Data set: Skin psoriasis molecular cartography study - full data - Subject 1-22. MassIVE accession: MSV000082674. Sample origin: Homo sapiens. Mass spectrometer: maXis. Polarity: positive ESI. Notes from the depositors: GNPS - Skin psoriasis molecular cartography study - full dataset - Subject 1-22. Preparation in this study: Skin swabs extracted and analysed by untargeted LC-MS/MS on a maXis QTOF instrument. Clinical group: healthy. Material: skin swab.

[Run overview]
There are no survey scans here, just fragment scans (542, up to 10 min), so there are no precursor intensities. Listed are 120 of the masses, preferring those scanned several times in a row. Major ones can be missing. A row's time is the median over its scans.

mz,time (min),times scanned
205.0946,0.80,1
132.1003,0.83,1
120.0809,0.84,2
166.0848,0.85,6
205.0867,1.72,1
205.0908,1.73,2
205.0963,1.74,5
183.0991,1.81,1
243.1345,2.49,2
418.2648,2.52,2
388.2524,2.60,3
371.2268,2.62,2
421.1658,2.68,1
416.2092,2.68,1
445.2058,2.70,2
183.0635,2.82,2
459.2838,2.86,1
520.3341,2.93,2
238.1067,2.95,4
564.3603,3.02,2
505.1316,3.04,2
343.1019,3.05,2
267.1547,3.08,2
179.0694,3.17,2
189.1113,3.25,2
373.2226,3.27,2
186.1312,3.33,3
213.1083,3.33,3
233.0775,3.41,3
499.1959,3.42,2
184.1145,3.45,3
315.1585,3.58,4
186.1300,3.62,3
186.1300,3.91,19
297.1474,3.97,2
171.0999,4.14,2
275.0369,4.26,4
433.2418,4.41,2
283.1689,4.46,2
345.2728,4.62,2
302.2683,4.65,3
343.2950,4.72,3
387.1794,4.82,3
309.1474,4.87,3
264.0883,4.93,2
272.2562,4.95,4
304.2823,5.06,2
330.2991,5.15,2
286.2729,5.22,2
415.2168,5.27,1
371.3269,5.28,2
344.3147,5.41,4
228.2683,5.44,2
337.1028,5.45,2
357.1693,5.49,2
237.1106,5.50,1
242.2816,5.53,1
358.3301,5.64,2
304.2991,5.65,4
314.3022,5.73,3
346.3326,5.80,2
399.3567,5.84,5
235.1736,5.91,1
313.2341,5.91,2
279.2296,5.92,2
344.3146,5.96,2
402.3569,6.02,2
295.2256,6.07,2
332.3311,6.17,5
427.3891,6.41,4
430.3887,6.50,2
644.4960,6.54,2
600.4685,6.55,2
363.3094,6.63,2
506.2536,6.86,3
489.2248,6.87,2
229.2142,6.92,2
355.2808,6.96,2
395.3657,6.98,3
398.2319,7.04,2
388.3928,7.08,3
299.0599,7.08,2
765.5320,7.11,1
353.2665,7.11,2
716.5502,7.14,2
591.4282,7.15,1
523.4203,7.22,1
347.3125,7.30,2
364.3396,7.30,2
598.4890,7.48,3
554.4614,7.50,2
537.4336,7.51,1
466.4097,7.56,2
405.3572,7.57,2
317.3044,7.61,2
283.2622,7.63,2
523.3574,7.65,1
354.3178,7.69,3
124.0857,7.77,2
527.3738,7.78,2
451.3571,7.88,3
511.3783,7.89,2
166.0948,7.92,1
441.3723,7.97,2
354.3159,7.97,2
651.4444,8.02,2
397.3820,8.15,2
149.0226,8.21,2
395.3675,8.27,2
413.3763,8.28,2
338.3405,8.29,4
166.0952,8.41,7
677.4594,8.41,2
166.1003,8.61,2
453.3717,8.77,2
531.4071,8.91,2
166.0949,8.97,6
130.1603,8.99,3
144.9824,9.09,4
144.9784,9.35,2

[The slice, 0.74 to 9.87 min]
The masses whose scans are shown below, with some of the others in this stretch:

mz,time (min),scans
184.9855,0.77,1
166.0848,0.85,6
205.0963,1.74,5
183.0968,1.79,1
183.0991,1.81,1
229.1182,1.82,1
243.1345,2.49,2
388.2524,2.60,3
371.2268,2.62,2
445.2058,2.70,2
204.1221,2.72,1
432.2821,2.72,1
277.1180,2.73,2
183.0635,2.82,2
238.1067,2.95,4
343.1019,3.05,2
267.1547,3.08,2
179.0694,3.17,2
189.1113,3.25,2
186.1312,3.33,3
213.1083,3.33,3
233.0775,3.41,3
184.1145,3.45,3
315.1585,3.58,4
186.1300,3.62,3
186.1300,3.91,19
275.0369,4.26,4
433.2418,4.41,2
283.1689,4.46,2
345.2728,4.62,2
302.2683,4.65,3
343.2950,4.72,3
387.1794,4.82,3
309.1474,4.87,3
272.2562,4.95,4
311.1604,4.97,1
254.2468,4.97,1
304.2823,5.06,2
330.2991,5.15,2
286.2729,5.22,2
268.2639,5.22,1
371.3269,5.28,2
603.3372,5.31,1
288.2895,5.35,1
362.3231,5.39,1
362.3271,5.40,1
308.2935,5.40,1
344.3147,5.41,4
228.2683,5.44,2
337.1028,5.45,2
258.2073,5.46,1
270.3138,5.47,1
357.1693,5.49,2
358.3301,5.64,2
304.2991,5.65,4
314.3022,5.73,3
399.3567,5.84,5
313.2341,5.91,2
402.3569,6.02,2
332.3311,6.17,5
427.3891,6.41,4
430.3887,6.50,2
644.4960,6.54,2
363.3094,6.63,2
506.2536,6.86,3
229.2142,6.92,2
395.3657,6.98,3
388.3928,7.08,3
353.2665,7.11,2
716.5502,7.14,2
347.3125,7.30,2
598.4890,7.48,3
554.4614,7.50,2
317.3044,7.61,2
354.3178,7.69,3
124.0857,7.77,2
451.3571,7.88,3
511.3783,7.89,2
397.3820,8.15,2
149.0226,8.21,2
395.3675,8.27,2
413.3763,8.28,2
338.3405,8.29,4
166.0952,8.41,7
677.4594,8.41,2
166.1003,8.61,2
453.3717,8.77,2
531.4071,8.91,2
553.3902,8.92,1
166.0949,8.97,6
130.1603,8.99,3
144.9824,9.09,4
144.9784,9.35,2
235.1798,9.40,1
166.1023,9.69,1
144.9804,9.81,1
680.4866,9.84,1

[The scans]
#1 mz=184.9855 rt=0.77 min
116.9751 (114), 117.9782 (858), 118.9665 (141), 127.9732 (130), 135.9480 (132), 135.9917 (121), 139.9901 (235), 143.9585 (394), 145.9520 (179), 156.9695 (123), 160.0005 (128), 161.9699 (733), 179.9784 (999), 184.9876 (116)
Likely inorganic or metal-containing ion. Estimated probability 0.80.

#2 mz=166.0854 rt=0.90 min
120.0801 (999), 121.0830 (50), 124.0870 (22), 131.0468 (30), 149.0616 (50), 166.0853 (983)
Likely Phenylalanine, NC(Cc1ccccc1)C(=O)O (C9H11NO2, [M+H]+). Estimated probability 0.88. Class: Carboxylic acids and derivatives.
Assigned peaks:
120.0801: C8H10N+ phenylalanine immonium
166.0853: precursor
Structure candidates for C9H11NO2 [M+H]+, most likely first:
Phenylalanine, NC(Cc1ccccc1)C(=O)O, p=88%
other, p=12%

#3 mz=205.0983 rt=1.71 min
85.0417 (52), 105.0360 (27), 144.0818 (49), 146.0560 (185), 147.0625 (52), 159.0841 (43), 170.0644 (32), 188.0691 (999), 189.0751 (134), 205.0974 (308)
Tentatively Tryptophan, NC(Cc1c[nH]c2ccccc12)C(=O)O (C11H12N2O2, [M+H]+). This scan alone may not settle the call. Estimated probability 0.53.
Assigned peaks:
144.0818: C10H10N+ (CH3NO2 lost)
188.0691: C11H10NO2+ (NH3 lost)
205.0974: precursor
Structure candidates for C11H12N2O2 [M+H]+, most likely first:
Tryptophan, NC(Cc1c[nH]c2ccccc12)C(=O)O, p=53%
other, p=47%

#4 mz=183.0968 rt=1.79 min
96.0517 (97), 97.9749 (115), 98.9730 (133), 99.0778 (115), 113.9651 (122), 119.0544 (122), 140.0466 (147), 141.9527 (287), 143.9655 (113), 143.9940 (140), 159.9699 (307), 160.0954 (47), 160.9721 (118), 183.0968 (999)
Likely inorganic or metal-containing ion. This scan alone may not settle the call. Estimated probability 0.62.

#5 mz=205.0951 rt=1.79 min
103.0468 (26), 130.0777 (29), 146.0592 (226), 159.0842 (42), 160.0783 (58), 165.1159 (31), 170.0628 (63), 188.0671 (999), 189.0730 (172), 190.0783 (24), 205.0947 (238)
Ion formula probably C9H14N2NaO2+. This ion alone may not settle the call. Estimated probability 0.74.
Assigned peaks:
146.0592: C9H8NO+
188.0671: C9H11NNaO2+ (NH3 lost)
205.0947: precursor

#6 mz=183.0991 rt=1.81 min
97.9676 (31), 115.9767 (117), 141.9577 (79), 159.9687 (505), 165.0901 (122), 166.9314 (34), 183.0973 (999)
Ion formula probably C6H11N6O+. This scan alone may not settle the call.

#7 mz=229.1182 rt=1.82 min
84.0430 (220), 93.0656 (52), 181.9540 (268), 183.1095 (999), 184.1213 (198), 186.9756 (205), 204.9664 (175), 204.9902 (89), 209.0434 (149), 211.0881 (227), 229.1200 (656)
Composition C10H17N2O4+; not identified further. This scan alone may not settle the call.

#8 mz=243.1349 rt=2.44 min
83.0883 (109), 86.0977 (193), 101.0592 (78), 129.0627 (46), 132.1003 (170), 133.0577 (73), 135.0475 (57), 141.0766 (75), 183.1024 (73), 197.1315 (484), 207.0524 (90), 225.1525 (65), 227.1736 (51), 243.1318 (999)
Ion formula probably C11H19N2O4+. This scan alone may not settle the call.

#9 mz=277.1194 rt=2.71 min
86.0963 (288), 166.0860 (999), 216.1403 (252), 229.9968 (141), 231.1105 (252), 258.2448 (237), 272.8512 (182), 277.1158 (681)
C14H17N2O4+; most likely C14H16N2O4 as [M+H]+. No structure assigned. Estimated probability 0.85. Class: Carboxylic acids and derivatives. This scan alone may not settle the call.
Assigned peaks:
86.0963: C5H12N+
166.0860: C9H12NO2+
277.1158: precursor
Structure candidates for C14H18N2O5 [M+H-H2O]+, most likely first:
Glutamylphenylalanine, NC(CCC(=O)NC(Cc1ccccc1)C(=O)O)C(=O)O, p=13%
other, p=87%

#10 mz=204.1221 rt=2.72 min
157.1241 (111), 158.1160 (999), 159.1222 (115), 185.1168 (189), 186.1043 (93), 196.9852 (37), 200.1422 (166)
Composition C9H18NO4+; not identified further. This scan alone may not settle the call.

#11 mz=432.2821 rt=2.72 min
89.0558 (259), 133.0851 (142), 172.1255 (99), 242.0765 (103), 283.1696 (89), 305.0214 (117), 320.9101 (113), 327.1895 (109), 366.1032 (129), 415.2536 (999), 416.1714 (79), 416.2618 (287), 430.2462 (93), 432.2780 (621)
Likely Nonaethylene glycol, OCCOCCOCCOCCOCCOCCOCCOCCOCCO (C18H38O10, [M+NH4]+). This scan alone may not settle the call. Estimated probability 0.77.
Assigned peaks:
133.0851: C6H13O3+ from *CCOCCOCCO
415.2536: C18H39O10+ (NH3 lost)
432.2780: precursor
Structure candidates for C18H38O10 [M+NH4]+, most likely first:
Nonaethylene glycol, OCCOCCOCCOCCOCCOCCOCCOCCOCCO, p=77%
other, p=23%

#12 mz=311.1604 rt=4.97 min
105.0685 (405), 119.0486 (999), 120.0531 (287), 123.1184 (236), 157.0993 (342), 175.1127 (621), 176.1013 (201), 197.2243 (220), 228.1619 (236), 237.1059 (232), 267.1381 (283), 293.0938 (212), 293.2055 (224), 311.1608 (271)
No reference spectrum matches. Candidate ion formulas, none certain: C15H23N2O5+ 0.11.

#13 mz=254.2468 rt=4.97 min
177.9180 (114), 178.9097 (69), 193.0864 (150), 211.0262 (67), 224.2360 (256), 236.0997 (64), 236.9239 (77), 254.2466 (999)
Ion formula probably C16H32NO+.

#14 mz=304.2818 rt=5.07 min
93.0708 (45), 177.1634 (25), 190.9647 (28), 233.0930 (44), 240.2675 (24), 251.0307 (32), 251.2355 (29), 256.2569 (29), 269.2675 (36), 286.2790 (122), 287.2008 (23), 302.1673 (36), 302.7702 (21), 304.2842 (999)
Ion formula probably C17H38NO3+. This scan alone may not settle the call.

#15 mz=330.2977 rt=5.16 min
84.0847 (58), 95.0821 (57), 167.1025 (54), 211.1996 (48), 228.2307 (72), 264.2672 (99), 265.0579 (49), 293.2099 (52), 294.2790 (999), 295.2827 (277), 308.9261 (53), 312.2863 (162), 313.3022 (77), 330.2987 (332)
Composition C19H40NO3+; not identified further. This scan alone may not settle the call. Estimated probability 0.94.
Assigned peaks:
228.2307: C14H30NO+
264.2672: C18H34N+
294.2790: C19H36NO+ (2 H2O lost)
330.2987: precursor

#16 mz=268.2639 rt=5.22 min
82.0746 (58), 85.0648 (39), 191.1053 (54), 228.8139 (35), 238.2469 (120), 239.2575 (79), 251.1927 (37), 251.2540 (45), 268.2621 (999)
Ion formula probably C17H34NO+. This scan alone may not settle the call.

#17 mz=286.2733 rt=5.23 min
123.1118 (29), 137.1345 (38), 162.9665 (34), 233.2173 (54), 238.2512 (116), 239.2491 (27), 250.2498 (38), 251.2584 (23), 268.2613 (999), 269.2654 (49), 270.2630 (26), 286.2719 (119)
C17H36NO2+; most likely C17H35NO2 as [M+H]+. No structure assigned. This scan alone may not settle the call. Estimated probability 0.77.
Assigned peaks:
238.2512: C16H32N+ (CH4O2 lost)
268.2613: C17H34NO+ (H2O lost)
286.2719: precursor

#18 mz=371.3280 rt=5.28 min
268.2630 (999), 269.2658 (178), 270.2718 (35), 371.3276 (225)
Ion formula probably C21H43N2O3+. Estimated probability 0.77.
Assigned peaks:
268.2630: C17H34NO+
371.3276: precursor

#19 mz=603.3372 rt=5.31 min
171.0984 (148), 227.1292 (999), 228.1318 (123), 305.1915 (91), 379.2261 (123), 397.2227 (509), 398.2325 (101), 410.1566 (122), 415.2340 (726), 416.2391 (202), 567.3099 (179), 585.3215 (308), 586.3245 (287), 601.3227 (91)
Ion formula probably C30H51O12+.
Assigned peaks:
227.1292: C12H19O4+
305.1915: C22H25O+
397.2227: C21H33O7+
398.2325: C21H34O7+•
415.2340: C21H35O8+

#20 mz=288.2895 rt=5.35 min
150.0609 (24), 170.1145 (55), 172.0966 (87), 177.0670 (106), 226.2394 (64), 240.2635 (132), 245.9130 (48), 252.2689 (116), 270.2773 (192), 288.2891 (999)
Composition C17H38NO2+; not identified further.

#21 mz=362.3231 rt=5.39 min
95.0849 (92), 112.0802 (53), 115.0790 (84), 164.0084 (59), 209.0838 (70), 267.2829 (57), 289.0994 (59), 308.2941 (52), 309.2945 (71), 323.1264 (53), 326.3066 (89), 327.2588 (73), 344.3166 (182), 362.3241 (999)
Ion formula probably C20H44NO4+. This scan alone may not settle the call.

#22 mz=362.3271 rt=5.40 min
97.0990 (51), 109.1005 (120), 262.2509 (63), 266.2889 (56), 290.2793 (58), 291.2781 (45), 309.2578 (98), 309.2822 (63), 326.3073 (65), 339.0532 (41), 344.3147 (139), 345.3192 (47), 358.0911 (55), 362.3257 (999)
Ion formula probably C20H44NO4+.

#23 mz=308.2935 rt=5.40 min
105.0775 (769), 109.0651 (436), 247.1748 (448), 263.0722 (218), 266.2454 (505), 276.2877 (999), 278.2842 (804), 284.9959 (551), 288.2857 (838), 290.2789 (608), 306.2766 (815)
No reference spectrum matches. No formula scored well. Mass differences fit HF to 288.2857, CH2O to 278.2842, C3H6 to 266.2454.

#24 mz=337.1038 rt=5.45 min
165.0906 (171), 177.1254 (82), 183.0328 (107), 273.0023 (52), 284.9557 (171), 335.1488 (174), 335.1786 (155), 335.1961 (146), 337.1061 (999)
Ion formula probably C18H18NaO5+. This ion alone may not settle the call.

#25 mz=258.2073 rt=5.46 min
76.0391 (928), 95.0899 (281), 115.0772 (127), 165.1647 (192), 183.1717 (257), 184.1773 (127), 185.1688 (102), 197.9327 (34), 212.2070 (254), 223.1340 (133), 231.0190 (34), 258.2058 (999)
Composition C14H28NO3+; not identified further. This scan alone may not settle the call.

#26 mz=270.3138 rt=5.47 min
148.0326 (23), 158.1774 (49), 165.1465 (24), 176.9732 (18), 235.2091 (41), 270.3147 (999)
Ion formula probably C18H40N+.

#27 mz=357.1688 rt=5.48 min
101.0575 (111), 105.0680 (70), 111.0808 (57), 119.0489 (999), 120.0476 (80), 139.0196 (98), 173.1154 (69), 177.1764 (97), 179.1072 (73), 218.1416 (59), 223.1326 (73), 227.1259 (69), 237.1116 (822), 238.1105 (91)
C21H25O5+; most likely C21H24O5 as [M+H]+. No structure assigned. Estimated probability 0.78.
Assigned peaks:
111.0808: C7H11O+
119.0489: C8H7O+
179.1072: C11H15O2+
223.1326: C13H19O3+
227.1259: C12H19O4+
237.1116: C13H17O4+

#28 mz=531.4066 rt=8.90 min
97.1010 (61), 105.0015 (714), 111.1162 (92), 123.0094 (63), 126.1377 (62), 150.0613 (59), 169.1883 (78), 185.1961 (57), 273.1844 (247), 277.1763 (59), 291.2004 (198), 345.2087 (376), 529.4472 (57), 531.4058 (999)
Likely CCCCCCCCCCCCOC(=O)CCSCCC(=O)OCCCCCCC(O)CCCCC or a close isomer (C30H58O5S, [M+H]+). Estimated probability 0.75. Class: Carboxylic acids and derivatives.
Assigned peaks:
97.1010: C7H13+
105.0015: C3H5O2S+
111.1162: C8H15+
273.1844: C18H25O2+
291.2004: C15H31O3S+
345.2087: C18H33O4S+
531.4058: precursor
Structure candidates for C30H58O5S [M+H]+, most likely first:
CCCCCCCCCCCCOC(=O)CCSCCC(=O)OCCCCCCC(O)CCCCC, p=31%
Didodecyl 3,3'-sulphinylbispropionate, CCCCCCCCCCCCOC(=O)CC[S+]([O-])CCC(=O)OCCCCCCCCCCCC, p=17%
other, p=52%

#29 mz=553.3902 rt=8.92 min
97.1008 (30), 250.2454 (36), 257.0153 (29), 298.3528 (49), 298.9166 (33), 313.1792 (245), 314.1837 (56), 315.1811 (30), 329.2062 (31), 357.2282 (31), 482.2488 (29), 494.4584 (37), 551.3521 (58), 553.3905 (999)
Comes out with scan 28, and the two masses fit one molecule, C30H58O5S, as [M+H]+ there and [M+Na]+ here. Going by this scan only: Ion formula probably C33H54NaO5+. This scan alone may not settle the call.

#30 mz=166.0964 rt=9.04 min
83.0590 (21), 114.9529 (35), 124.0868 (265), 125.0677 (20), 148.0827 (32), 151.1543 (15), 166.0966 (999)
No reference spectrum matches. Candidate ion formulas, none certain: C8H12N3O+ 0.37. Mass differences fit C2H2O to 124.0868.

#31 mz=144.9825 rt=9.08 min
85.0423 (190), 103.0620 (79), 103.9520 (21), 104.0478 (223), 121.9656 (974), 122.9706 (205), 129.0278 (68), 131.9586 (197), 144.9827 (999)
Likely inorganic or metal-containing ion. Estimated probability 0.80.

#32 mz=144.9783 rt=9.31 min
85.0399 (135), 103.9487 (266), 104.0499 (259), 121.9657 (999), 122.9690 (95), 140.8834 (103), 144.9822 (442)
Likely inorganic or metal-containing ion. Estimated probability 0.80.

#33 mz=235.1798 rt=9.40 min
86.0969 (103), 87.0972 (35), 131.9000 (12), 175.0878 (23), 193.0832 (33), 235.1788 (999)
C14H23N2O+; most likely C14H22N2O as [M+H]+. No structure assigned. Estimated probability 0.80.
Assigned peaks:
86.0969: C5H12N+
235.1788: precursor

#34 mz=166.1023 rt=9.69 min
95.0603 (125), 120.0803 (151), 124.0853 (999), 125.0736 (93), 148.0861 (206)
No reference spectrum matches. No formula scored well.

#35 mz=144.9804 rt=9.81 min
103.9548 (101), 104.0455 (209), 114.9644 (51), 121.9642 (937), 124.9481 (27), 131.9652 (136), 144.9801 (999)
Ion formula probably C2H7ClO3P+. This scan alone may not settle the call. Some main peaks are unassigned, so the spectrum may be mixed.

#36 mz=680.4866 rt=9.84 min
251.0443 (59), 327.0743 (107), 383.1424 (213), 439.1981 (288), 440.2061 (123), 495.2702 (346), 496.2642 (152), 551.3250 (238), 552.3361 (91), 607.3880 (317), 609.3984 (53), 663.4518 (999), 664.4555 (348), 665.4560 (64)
Likely Tris(2,4-di-tert-butylphenyl)phosphate, CC(C)(C)c1ccc(OP(=O)(Oc2ccc(C(C)(C)C)cc2C(C)(C)C)Oc2ccc(C(C)(C)C)cc2C(C)(C)C)c(C(C)(C)C)c1 (C42H63O4P, [M+NH4]+). Estimated probability 0.76. Class: Organic phosphoric acids and derivatives.
Assigned peaks:
383.1424: C22H24O4P+
496.2642: C29H39NO4P+
551.3250: C34H48O4P+
607.3880: C38H56O4P+ (C4H11N lost)
663.4518: C42H64O4P+ (NH3 lost)
Structure candidates for C42H63O4P [M+NH4]+, most likely first:
Tris(2,4-di-tert-butylphenyl)phosphate, CC(C)(C)c1ccc(OP(=O)(Oc2ccc(C(C)(C)C)cc2C(C)(C)C)Oc2ccc(C(C)(C)C)cc2C(C)(C)C)c(C(C)(C)C)c1, p=76%
other, p=24%

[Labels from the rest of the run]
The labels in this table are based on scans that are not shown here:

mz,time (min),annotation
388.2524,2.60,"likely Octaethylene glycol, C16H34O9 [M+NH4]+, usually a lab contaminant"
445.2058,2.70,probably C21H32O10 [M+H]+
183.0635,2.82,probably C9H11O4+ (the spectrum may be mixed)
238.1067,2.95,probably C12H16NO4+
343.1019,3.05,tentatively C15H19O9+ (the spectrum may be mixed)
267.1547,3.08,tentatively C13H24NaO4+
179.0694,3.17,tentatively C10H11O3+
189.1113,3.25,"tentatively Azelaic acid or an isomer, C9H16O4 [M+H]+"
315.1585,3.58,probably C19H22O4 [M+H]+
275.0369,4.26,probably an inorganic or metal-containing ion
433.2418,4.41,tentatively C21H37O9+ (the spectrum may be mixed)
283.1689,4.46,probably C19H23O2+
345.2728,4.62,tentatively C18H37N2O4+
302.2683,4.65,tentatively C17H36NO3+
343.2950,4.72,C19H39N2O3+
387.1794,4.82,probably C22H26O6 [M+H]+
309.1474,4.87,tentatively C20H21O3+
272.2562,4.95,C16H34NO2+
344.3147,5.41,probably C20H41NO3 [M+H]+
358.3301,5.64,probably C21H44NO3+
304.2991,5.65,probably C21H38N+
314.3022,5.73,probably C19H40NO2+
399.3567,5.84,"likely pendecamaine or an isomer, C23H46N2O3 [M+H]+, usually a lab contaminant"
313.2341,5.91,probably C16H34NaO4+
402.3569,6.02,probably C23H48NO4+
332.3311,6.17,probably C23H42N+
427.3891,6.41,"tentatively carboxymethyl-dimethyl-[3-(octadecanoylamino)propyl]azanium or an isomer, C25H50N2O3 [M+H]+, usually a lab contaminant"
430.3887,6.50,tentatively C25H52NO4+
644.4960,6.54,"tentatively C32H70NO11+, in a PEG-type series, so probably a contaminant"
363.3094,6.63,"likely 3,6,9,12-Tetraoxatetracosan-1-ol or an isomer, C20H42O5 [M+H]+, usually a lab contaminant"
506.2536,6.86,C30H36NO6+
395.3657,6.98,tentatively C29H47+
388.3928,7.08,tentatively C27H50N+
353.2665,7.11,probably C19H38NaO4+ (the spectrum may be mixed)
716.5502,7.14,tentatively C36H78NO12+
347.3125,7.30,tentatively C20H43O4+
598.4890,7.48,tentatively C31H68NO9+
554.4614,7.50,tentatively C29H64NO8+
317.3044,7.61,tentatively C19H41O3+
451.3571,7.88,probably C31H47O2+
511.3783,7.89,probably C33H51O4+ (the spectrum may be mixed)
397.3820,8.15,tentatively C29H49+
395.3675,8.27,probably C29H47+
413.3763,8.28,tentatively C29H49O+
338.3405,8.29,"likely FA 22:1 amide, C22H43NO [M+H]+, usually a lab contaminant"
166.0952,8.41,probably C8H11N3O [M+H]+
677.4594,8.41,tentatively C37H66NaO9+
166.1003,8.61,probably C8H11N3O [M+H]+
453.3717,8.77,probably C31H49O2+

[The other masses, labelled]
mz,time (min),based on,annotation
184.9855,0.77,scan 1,probably an inorganic or metal-containing ion
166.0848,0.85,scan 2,"likely Phenylalanine, C9H11NO2 [M+H]+"
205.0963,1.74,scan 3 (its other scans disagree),"tentatively Tryptophan, C11H12N2O2 [M+H]+"
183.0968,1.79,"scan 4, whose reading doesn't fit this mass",not assigned
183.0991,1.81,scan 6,tentatively C6H11N6O+
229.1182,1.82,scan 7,probably C10H17N2O4+
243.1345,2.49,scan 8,tentatively C11H19N2O4+
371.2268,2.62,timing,"probably [M+H]+ of the molecule that gives 388.2524 (likely Octaethylene glycol), usually a lab contaminant"
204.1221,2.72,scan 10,probably C9H18NO4+
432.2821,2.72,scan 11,"likely Nonaethylene glycol, C18H38O10 [M+NH4]+, usually a lab contaminant"
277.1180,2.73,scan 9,probably C14H16N2O4 [M+H]+
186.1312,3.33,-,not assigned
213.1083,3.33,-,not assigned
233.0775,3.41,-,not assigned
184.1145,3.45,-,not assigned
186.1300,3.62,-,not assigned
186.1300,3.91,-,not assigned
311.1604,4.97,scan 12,not assigned
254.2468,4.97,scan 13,tentatively C16H32NO+
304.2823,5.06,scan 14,tentatively C17H38NO3+
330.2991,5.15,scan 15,probably C19H40NO3+
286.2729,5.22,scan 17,probably C17H35NO2 [M+H]+
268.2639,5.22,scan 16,tentatively C17H34NO+
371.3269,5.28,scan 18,tentatively C21H43N2O3+
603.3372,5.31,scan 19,tentatively C30H51O12+
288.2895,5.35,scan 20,probably C17H38NO2+
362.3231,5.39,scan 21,tentatively C20H44NO4+
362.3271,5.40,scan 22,tentatively C20H44NO4+
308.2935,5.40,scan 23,not assigned
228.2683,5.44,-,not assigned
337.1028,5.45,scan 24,tentatively C18H18NaO5+
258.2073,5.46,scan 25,probably C14H28NO3+
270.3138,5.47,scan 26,tentatively C18H40N+
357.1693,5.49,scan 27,probably C21H24O5 [M+H]+
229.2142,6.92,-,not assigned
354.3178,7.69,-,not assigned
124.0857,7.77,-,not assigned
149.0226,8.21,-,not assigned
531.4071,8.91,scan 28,"likely CCCCCCCCCCCCOC(=O)CCSCCC(=O)OCCCCCCC(O)CCCCC or an isomer, C30H58O5S [M+H]+, usually a lab contaminant"
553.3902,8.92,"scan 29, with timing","tentatively C33H54NaO5+, though it may just be [M+Na]+ of the molecule that gives 531.4071 (likely CCCCCCCCCCCCOC(=O)CCSCCC(=O)OCCCCCCC(O)CCCCC or an isomer), usually a lab contaminant"
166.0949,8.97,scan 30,not assigned
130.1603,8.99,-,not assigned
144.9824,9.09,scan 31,probably an inorganic or metal-containing ion
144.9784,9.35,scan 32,probably an inorganic or metal-containing ion
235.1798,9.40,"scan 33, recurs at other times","probably C14H22N2O [M+H]+ (perhaps background, or a peak's tail)"
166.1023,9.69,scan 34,not assigned
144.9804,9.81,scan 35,tentatively C2H7ClO3P+ (the spectrum may be mixed)
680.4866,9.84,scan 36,"likely Tris(2,4-di-tert-butylphenyl)phosphate, C42H63O4P [M+NH4]+, usually a lab contaminant"

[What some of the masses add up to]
- At 2.60 min, 2 masses probably come from one molecule, likely Octaethylene glycol (C16H34O9), usually a lab contaminant: 388.2524 [M+NH4]+ and 371.2268 [M+H]+.